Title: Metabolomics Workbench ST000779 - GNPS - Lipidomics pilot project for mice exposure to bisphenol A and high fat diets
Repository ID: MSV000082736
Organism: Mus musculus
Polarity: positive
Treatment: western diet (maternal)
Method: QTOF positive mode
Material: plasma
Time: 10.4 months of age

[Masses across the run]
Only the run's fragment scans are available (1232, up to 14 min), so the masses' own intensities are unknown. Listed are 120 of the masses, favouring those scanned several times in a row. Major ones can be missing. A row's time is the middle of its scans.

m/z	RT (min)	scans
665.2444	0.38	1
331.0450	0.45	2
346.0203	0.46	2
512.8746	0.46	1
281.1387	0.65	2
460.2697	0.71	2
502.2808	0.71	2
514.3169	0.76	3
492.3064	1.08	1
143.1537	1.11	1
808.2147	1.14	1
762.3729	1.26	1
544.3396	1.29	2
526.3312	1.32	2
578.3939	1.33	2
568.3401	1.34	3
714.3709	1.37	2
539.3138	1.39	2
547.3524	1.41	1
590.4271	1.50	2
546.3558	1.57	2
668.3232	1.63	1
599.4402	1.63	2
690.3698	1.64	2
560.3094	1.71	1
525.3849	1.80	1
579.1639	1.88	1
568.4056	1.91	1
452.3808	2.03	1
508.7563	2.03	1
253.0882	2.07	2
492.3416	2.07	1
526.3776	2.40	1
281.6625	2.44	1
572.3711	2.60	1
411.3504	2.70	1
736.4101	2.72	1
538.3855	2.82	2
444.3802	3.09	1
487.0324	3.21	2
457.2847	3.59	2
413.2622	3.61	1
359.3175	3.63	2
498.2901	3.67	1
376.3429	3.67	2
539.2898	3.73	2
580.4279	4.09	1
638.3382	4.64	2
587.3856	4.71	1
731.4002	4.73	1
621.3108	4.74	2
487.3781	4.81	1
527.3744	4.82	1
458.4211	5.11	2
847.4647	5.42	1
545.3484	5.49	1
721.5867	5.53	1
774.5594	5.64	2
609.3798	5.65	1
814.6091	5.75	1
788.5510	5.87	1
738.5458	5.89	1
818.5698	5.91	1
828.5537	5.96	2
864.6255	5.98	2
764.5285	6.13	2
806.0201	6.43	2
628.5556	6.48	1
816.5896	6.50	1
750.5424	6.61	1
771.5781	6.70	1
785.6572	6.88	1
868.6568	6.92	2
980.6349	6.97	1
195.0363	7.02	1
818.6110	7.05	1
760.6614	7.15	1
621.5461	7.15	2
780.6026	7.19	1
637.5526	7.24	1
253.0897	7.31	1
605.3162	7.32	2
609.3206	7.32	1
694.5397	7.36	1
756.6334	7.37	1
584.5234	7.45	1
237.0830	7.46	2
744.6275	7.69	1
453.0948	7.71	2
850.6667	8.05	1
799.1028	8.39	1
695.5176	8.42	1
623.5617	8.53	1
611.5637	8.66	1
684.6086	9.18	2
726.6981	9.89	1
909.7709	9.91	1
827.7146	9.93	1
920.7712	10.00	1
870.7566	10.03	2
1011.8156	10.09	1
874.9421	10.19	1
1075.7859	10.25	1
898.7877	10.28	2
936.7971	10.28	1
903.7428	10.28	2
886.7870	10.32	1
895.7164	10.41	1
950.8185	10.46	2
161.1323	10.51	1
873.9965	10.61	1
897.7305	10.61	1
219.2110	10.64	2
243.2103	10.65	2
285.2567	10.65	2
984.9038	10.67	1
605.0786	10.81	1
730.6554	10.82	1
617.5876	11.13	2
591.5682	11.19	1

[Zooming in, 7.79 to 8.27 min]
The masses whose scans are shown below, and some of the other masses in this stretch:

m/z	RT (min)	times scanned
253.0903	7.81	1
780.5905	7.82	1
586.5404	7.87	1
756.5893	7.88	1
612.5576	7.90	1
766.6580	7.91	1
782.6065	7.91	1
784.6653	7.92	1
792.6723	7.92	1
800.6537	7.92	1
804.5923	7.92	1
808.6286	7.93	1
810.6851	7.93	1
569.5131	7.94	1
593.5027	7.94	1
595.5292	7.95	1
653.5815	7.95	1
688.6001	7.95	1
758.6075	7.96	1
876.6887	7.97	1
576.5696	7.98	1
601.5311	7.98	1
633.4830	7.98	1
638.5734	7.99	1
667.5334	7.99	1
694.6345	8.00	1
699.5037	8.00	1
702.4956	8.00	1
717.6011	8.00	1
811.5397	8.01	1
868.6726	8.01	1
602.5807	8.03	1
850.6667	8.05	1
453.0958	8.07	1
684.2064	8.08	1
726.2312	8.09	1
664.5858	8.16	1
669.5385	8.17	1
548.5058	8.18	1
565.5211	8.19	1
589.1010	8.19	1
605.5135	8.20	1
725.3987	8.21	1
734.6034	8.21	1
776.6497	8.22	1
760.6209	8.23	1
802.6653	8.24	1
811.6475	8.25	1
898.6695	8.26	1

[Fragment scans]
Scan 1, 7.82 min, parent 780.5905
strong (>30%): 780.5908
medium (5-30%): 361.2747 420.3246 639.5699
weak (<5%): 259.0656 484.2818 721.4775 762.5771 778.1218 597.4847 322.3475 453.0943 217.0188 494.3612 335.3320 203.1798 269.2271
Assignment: Likely formula C45H82NO7P ([M+H]+, ion C45H83NO7P+). (p = 0.99).
Peak assignments:
  780.5908: precursor
  762.5771: C45H81NO6P+ (loss of H2O)
  639.5699: C43H75O3+ (loss of C2H8NO4P)
  484.2818: C25H43NO6P+
  361.2747: C23H37O3+

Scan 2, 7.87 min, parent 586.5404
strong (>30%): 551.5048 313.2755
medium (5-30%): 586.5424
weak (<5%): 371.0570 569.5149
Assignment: Level 3: DG 16:0_16:0 | C35H68O5 | [M+NH4]+.
Peak assignments:
  586.5424: precursor
  551.5048: C35H67O4+ (loss of H2O + NH3)
  313.2755: C19H37O3+

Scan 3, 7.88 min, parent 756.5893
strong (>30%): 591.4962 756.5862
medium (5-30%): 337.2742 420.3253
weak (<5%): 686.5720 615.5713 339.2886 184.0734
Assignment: Formula candidates: C43H83NO7P+, score 0.33; C41H84NNaO7P+, score 0.10. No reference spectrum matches.

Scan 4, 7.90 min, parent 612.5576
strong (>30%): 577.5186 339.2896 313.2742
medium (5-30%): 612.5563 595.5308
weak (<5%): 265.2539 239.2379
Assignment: [M+NH4]+ of DG 16:0_18:1, C37H70O5 (rule-based lipid annotation).
Peak assignments:
  612.5563: precursor
  595.5308: C37H71O5+ (loss of NH3)
  577.5186: C37H69O4+ (loss of H2O + NH3)
  339.2896: C21H39O3+
  313.2742: C19H37O3+

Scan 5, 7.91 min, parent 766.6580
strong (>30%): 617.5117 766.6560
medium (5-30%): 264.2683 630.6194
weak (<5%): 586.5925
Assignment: Best ion formula, uncertain: C46H88NO7+.

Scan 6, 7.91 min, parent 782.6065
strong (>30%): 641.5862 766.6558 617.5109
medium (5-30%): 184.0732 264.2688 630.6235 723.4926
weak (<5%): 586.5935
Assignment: Composition C45H85NO7P+; not identified further. (p = 0.94). Likely class: Glycerophospholipids.
Peak assignments:
  641.5862: C43H77O3+ (loss of C2H8NO4P)
  630.6235: C42H80NO2+ (loss of C3H5O5P)
  586.5935: C40H76NO+ (loss of C5H9O6P)
  264.2688: C18H34N+
  184.0732: C5H15NO4P+

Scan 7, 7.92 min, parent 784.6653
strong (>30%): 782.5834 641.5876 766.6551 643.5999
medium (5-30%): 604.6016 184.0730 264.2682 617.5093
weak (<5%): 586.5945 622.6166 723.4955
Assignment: Composition C46H90NO8+; not identified further. (p = 0.91).
Peak assignments:
  766.6551: C46H88NO7+ (loss of H2O)
  643.5999: C43H79O3+
  641.5876: C43H77O3+
  604.6016: C40H78NO2+ (loss of C6H12O6)
  586.5945: C40H76NO+ (loss of C6H14O7)
  264.2682: C18H34N+

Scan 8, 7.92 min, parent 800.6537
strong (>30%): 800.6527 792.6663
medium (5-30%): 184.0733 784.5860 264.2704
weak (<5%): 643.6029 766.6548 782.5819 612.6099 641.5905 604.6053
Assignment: Best ion formula, uncertain: C46H91NO7P+.

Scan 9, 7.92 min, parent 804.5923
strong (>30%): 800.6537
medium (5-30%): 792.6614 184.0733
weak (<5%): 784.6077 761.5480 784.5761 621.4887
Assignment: Composition C45H84NNaO7P+; not identified further. Another ion of the same compound would help confirm this. Much of the strong signal is not assigned to this ion.

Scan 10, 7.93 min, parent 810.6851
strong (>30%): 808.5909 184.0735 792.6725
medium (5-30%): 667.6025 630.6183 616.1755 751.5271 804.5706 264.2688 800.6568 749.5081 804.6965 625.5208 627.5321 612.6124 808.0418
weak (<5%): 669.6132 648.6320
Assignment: Losses from the precursor: H2O to 792.6725, C6H12O6 to 630.6183. Formula: undetermined. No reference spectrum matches.

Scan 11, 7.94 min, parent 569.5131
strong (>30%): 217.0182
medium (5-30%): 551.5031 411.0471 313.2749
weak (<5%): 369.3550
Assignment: Comes out with scan 2, and together they fit one molecule, C35H68O5, as [M+NH4]+ there and [M+H]+ here. So this ion is probably C35H69O5+.

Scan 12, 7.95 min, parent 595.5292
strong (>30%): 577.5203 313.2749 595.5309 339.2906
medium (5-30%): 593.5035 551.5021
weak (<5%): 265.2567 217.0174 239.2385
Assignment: Appears at about the same time as scan 4, and the two masses fit one molecule, C37H70O5, as [M+NH4]+ there and [M+H]+ here. The ion is then C37H71O5+.
Peak assignments:
  595.5309: precursor
  577.5203: C37H69O4+ (loss of H2O)
  551.5021: C35H67O4+ (loss of C2H4O)
  339.2906: C21H39O3+
  313.2749: C19H37O3+

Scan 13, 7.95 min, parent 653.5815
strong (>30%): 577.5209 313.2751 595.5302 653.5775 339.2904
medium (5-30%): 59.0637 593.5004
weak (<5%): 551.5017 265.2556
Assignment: Formula candidates: C39H77N2O5+, score 0.39. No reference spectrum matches.

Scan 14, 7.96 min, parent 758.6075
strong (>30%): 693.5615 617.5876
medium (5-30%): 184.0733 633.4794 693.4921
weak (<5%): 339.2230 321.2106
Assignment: Best ion formula, uncertain: C43H85NO7P+. A better scan would help confirm this. (p = 0.81).
Peak assignments:
  693.5615: C42H78O5P+
  617.5876: C41H77O3+ (loss of C2H8NO4P)
  184.0733: C5H15NO4P+

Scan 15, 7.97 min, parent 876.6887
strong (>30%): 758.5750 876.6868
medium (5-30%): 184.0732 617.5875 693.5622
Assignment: Tentatively the lipid PC O-44:6 (C52H94NO7P, [M+H]+). A better scan would help confirm this. (p = 0.67).
Peak assignments:
  876.6868: precursor
  758.5750: C50H79O3P+•
  693.5622: C42H78O5P+ (loss of C10H17NO2)
  617.5875: C41H77O3+
  184.0732: C5H15NO4P+

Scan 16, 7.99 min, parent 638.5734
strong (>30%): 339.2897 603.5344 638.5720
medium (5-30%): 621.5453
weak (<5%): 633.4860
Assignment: [M+NH4]+ of DG 18:1_18:1, C39H72O5 (rule-based lipid annotation). Chain lengths come from the fragments; sn-positions and double-bond positions are open.
Peak assignments:
  638.5720: precursor
  621.5453: C39H73O5+ (loss of NH3)
  603.5344: C39H71O4+ (loss of H2O + NH3)
  339.2897: C21H39O3+

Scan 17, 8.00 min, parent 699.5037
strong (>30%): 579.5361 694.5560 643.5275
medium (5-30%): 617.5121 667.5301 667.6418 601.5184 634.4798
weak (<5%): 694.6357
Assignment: Likely inorganic or metal-containing ion. (p = 0.80)

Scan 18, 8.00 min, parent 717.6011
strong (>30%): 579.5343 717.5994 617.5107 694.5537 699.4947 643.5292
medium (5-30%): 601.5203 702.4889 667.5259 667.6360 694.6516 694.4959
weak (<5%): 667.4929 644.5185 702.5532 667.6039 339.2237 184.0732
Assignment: Best ion formula, uncertain: C43H82NaO6+.
Peak assignments:
  717.5994: precursor
  643.5292: C39H72NaO5+ (loss of C4H10O)
  617.5107: C37H70NaO5+ (loss of C6H12O)
  601.5203: C37H70NaO4+ (loss of C6H12O2)

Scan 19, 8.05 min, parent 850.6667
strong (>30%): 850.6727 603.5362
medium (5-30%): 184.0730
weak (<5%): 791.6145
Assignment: Best ion formula, uncertain: C50H93NO7P+. A better scan would help confirm this. (p = 0.67).
Peak assignments:
  850.6727: precursor
  603.5362: C39H71O4+
  184.0730: C5H15NO4P+

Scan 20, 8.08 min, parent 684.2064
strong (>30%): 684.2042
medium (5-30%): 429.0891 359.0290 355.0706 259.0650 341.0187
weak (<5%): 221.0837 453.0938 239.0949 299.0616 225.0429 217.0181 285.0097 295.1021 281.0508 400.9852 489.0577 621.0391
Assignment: Likely siloxane background ion. (p = 0.95)

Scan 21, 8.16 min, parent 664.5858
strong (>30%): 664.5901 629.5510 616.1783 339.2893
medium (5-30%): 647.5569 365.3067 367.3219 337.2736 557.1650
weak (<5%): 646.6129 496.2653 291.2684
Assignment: [M+NH4]+ of DG 38:3, C41H74O5 (rule-based lipid annotation).
Peak assignments:
  664.5901: precursor
  629.5510: C41H73O4+ (loss of H2O + NH3)
  367.3219: C23H43O3+
  365.3067: C23H41O3+
  339.2893: C21H39O3+
  337.2736: C21H37O3+

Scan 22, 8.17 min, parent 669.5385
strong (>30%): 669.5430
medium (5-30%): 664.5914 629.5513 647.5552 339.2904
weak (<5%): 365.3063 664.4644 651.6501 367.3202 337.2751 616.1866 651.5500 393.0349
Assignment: Comes out with scan 21, and together they fit one molecule, C41H74O5, as [M+NH4]+ there and [M+Na]+ here. That would make the ion C41H74NaO5+.

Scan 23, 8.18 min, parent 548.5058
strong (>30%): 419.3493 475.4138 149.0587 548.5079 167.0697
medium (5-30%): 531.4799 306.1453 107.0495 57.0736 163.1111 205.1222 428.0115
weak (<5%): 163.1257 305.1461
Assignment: Best ion formula, uncertain: C35H66NO3+. The call may need more than this one scan.

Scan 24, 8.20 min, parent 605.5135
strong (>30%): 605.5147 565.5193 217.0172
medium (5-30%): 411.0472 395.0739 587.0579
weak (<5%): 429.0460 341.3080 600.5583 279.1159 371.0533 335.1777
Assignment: Best ion formula, uncertain: C36H70NaO5+. Another ion of the same compound would help confirm this.

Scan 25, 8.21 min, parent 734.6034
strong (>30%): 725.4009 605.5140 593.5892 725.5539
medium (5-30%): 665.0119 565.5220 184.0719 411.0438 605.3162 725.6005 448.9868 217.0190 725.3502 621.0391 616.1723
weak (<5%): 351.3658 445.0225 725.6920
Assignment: Best ion formula, uncertain: C41H85NO7P+. A better scan would help confirm this.

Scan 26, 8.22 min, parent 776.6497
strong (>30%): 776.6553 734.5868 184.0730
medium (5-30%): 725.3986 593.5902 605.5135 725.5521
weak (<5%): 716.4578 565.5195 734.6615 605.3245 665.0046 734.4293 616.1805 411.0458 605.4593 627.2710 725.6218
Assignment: [M+H]+ of PC O-36:0, C44H90NO7P (rule-based lipid annotation). Sum composition; the individual chains are not resolved.
Peak assignments:
  776.6553: precursor
  605.4593: C33H66O7P+ (loss of C11H25N)
  593.5902: C39H77O3+ (loss of C5H14NO4P)
  565.5195: C36H69O4+
  184.0730: C5H15NO4P+

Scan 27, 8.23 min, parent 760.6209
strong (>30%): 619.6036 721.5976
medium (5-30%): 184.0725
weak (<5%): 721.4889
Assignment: Composition C43H87NO7P+; not identified further. (p = 0.96).
Peak assignments:
  619.6036: C41H79O3+ (loss of C2H8NO4P)

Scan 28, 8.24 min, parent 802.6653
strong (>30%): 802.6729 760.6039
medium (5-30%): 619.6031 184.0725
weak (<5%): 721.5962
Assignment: Level 3: PC O-38:1 | C46H92NO7P | [M+H]+.
Peak assignments:
  802.6729: precursor
  721.5962: C44H82O5P+
  619.6031: C41H79O3+ (loss of C5H14NO4P)

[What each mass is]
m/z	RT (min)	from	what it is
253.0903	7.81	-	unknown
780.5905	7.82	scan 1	probably C45H82NO7P [M+H]+
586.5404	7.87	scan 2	DG 16:0_16:0, C35H68O5 [M+NH4]+
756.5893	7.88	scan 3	unknown
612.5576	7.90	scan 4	DG 16:0_18:1, C37H70O5 [M+NH4]+
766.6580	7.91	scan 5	tentatively C46H88NO7+
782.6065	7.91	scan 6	C45H85NO7P+
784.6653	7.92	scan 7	C46H90NO8+
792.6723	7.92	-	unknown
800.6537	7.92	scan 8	tentatively C46H91NO7P+
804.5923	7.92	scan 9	probably C45H84NNaO7P+ (the spectrum may be mixed)
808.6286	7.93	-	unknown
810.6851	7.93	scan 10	unknown
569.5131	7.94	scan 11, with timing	probably [M+H]+ of the molecule that gives 586.5404 (DG 16:0_16:0)
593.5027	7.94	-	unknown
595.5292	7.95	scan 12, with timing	probably [M+H]+ of the molecule that gives 612.5576 (DG 16:0_18:1)
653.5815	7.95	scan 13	unknown
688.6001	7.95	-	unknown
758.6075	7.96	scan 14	tentatively C43H85NO7P+
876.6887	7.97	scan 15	tentatively PC O-44:6, C52H94NO7P [M+H]+
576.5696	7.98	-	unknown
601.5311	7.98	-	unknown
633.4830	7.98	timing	probably [M+K]+ of the molecule that gives 612.5576 (DG 16:0_18:1)
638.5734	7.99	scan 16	DG 18:1_18:1, C39H72O5 [M+NH4]+
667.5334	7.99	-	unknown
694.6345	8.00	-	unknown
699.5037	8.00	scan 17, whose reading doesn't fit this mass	unknown
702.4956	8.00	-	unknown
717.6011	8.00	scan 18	tentatively C43H82NaO6+
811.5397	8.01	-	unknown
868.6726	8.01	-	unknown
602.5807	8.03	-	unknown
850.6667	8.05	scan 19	tentatively C50H93NO7P+
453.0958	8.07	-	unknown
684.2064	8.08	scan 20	probably a siloxane background ion
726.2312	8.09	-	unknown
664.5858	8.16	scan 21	DG 38:3, C41H74O5 [M+NH4]+
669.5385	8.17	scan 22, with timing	probably [M+Na]+ of the molecule that gives 664.5858 (DG 38:3)
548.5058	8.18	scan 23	tentatively C35H66NO3+
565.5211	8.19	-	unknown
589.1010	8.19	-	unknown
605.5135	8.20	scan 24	tentatively C36H70NaO5+
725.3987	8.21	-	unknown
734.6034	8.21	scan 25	tentatively C41H85NO7P+
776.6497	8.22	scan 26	PC O-36:0, C44H90NO7P [M+H]+
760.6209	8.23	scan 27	C43H87NO7P+
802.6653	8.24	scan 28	PC O-38:1, C46H92NO7P [M+H]+
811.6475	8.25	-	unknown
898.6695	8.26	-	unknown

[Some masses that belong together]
- At 7.87 min, 2 masses probably come from one molecule, DG 16:0_16:0 (C35H68O5): 586.5404 [M+NH4]+ and 569.5131 [M+H]+.
- At 7.90 min, 3 masses probably come from one molecule, DG 16:0_18:1 (C37H70O5): 612.5576 [M+NH4]+, 595.5292 [M+H]+ and 633.4830 [M+K]+.
- At 8.16 min, 2 masses probably come from one molecule, DG 38:3 (C41H74O5): 664.5858 [M+NH4]+ and 669.5385 [M+Na]+.